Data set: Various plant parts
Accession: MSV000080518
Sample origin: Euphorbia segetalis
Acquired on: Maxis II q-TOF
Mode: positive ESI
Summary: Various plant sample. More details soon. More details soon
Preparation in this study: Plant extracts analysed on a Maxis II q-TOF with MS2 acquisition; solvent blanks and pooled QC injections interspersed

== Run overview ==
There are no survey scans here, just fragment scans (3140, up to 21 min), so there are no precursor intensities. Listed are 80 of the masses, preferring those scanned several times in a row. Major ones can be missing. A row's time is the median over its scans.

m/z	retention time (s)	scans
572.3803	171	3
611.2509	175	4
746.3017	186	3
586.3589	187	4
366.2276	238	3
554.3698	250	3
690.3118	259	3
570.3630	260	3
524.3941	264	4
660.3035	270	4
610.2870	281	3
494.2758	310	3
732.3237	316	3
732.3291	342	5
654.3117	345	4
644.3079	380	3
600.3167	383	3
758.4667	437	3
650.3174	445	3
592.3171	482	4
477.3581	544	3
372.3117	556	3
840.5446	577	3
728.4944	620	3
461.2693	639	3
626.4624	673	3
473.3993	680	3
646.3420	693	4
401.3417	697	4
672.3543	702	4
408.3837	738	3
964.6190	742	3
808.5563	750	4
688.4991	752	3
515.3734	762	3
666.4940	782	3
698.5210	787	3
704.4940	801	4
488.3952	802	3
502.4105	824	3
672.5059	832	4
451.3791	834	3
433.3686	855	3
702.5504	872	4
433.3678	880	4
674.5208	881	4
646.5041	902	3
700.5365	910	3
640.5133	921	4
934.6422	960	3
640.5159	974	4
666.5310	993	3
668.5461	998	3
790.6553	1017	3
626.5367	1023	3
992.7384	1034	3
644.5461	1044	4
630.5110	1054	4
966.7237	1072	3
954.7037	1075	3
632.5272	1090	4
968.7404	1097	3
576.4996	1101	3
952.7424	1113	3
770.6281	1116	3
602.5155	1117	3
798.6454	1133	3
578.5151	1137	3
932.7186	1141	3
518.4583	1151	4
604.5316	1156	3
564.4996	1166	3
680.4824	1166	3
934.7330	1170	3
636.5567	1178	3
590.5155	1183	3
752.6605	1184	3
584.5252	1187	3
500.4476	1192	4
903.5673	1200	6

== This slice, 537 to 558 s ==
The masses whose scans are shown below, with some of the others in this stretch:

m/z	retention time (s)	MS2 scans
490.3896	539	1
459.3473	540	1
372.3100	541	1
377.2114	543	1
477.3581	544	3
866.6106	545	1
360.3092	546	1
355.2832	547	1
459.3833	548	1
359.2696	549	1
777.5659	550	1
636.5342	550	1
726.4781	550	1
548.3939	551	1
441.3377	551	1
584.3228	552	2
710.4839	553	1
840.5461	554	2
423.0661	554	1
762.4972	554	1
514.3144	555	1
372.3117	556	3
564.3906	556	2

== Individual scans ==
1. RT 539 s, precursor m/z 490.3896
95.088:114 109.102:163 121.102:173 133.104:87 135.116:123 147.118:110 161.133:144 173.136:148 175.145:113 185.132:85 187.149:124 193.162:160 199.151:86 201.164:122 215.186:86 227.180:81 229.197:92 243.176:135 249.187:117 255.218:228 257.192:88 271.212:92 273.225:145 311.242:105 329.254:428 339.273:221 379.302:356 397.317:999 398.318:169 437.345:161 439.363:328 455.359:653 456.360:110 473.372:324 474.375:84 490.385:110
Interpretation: The ion is C30H52NO4+. A better scan would help confirm this.

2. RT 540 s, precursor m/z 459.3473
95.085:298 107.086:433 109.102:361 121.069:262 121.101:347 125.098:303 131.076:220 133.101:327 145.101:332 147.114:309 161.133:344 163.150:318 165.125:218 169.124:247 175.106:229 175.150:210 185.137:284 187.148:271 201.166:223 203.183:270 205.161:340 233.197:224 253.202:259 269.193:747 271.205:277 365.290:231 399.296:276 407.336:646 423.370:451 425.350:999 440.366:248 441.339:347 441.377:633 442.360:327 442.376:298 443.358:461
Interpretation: Neutral losses: HCl to 423.370. Small ions: 161.133 C12H17+, 145.101 C11H13+, 95.085 C7H11+. No formula scored well. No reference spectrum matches.

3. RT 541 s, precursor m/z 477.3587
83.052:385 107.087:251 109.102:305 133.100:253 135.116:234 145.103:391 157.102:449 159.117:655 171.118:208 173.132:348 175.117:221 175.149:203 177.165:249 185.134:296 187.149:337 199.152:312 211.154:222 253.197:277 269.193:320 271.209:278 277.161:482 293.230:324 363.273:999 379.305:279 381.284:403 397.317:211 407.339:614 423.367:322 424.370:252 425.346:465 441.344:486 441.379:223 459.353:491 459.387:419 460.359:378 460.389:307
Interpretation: Best ion formula, uncertain: C29H49O5+. A better scan would help confirm this. Some main peaks are unassigned, so the spectrum may be mixed.

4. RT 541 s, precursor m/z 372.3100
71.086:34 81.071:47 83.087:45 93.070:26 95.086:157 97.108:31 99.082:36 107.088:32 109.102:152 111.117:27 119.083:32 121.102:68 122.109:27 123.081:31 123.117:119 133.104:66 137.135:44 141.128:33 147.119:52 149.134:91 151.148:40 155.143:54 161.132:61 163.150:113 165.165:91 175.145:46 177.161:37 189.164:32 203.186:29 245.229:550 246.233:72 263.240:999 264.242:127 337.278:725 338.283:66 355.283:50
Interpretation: Small ions: 161.132 C12H17+, 155.143 C10H19O+, 123.117 C9H15+, 109.102 C8H13+. No formula scored well. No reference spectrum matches.

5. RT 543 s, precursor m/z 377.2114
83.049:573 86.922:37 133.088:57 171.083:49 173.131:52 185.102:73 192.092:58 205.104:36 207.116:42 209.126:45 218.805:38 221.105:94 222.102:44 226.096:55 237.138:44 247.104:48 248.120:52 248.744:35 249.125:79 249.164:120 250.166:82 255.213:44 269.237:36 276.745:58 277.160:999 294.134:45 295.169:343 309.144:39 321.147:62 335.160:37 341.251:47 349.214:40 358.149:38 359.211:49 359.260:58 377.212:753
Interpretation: Best ion formula, uncertain: C25H29O3+. (p = 0.58).
Peak formulas, by exact mass: m/z 83.049 C5H7O+; m/z 207.116 C16H15+; m/z 249.164 C19H21+; m/z 295.169 C20H23O2+; m/z 321.147 C21H21O3+; m/z 377.212 precursor

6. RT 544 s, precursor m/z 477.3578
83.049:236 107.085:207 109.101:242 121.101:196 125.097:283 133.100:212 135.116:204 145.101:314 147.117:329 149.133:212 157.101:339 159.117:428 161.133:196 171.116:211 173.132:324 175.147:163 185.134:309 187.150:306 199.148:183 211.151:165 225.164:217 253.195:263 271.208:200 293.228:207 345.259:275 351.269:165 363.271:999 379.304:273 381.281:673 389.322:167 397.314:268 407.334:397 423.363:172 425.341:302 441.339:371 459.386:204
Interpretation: Best ion formula, uncertain: C29H49O5+. A better scan would help confirm this.

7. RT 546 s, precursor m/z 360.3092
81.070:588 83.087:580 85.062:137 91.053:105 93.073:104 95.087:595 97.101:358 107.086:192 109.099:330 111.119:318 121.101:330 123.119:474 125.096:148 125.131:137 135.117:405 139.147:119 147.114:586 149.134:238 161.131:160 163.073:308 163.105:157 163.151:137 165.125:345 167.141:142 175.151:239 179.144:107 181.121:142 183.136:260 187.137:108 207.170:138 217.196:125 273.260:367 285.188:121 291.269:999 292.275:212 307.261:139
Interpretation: Small ions: 135.117 C10H15+, 125.096 C8H13O+, 107.086 C8H11+, 97.101 C7H13+, 81.070 C6H9+. No formula scored well. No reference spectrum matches.

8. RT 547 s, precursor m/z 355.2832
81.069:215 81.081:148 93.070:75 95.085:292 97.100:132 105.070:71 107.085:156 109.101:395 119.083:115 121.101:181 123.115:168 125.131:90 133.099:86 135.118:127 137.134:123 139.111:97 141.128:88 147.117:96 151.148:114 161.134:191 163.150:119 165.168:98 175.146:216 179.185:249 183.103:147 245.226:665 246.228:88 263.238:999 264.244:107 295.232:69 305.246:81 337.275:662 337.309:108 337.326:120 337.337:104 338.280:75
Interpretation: Small ions: 151.148 C11H19+, 147.117 C11H15+, 141.128 C9H17O+, 109.101 C8H13+, 107.085 C8H11+, 105.070 C8H9+, 95.085 C7H11+, 93.070 C7H9+, 81.069 C6H9+. No formula scored well. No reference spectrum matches.

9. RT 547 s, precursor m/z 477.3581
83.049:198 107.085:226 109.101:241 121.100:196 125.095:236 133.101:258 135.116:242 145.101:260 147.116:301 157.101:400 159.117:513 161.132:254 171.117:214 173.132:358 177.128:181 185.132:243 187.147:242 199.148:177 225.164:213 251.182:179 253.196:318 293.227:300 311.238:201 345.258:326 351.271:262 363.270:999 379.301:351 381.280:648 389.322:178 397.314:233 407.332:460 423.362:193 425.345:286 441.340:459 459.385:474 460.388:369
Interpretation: Ion C29H49O5+, likely [M+H]+ of C29H48O5; structure open. (p = 0.91).
Peak formulas, by exact mass: m/z 83.049 C5H7O+; m/z 107.085 C8H11+; m/z 109.101 C8H13+; m/z 125.095 C8H13O+; m/z 135.116 C10H15+; m/z 145.101 C11H13+; m/z 147.116 C11H15+; m/z 157.101 C12H13+; m/z 159.117 C12H15+; m/z 161.132 C12H17+; m/z 171.117 C13H15+; m/z 173.132 C13H17+; m/z 185.132 C14H17+; m/z 187.147 C14H19+; m/z 199.148 C15H19+; m/z 225.164 C17H21+; m/z 253.196 C19H25+; m/z 345.258 C26H33+

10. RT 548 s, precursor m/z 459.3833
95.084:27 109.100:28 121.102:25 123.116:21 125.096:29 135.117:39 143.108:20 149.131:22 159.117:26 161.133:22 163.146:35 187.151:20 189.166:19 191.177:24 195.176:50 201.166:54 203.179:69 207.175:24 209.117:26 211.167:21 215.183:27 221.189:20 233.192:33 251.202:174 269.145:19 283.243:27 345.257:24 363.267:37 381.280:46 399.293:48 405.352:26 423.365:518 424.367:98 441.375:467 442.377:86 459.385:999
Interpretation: The ion is C30H51O3+. Another ion of the same compound would help confirm this.

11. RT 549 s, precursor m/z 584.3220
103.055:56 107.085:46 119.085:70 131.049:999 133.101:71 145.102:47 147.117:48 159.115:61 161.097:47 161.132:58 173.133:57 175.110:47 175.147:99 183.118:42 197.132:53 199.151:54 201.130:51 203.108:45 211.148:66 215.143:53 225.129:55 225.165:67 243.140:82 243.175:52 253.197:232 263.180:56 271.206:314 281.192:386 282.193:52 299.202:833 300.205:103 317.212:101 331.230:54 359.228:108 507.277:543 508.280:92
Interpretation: Small ions: 173.133 C13H17+, 161.132 C12H17+, 119.085 C9H11+, 103.055 C8H7+. No formula scored well. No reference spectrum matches.

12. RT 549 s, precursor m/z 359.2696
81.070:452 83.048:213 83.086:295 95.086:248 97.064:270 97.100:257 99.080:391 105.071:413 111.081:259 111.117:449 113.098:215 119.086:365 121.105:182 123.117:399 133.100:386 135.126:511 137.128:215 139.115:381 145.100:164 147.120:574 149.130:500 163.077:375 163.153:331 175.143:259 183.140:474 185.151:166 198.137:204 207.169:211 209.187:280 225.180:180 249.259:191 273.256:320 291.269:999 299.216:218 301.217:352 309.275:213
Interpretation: Best ion formula, uncertain: C22H35N2O2+.

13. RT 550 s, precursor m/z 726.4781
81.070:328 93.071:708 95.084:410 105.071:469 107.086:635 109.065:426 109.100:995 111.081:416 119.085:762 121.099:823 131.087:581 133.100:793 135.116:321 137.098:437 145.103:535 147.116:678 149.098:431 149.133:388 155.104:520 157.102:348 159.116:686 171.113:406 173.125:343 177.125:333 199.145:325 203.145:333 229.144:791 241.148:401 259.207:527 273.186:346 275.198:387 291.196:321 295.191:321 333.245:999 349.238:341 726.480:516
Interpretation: Best ion formula, uncertain: C39H68NO11+. A better scan would help confirm this.

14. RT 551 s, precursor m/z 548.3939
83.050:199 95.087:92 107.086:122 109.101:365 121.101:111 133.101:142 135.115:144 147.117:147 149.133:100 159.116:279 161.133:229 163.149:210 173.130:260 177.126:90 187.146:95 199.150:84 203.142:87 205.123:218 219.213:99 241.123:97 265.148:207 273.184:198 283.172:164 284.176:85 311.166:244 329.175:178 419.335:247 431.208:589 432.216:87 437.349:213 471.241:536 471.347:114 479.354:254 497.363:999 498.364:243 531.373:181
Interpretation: Best ion formula, uncertain: C32H54NO6+.

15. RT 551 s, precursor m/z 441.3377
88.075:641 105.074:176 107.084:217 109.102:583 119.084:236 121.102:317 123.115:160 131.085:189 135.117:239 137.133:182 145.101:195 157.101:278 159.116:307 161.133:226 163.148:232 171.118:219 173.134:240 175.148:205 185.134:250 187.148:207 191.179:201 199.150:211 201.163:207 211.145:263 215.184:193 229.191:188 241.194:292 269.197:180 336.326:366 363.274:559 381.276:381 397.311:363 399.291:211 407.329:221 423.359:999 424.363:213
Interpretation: Best ion formula, uncertain: C29H45O3+.

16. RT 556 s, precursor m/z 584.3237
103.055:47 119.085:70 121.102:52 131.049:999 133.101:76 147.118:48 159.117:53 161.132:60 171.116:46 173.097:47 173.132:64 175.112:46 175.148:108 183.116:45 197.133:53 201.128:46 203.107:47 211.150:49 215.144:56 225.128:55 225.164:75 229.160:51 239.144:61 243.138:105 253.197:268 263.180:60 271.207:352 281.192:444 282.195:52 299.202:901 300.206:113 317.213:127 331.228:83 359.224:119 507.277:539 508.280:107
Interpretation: The ion is C33H46NO8+. A better scan would help confirm this.

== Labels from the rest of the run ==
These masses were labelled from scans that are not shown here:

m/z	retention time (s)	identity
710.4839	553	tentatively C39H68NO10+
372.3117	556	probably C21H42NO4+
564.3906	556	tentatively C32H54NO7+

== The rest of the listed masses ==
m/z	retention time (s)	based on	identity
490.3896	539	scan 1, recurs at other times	probably C30H52NO4+ (perhaps background, or a peak's tail)
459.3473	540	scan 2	unknown
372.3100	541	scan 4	unknown
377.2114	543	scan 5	tentatively C25H29O3+
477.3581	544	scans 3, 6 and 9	probably C29H48O5 [M+H]+
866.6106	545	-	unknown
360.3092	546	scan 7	unknown
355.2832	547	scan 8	unknown
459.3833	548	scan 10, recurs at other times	probably C30H51O3+ (perhaps background, or a peak's tail)
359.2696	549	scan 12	tentatively C22H35N2O2+
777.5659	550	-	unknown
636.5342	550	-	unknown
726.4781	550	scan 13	tentatively C39H68NO11+
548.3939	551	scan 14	tentatively C32H54NO6+
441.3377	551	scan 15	tentatively C29H45O3+
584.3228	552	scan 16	probably C33H46NO8+
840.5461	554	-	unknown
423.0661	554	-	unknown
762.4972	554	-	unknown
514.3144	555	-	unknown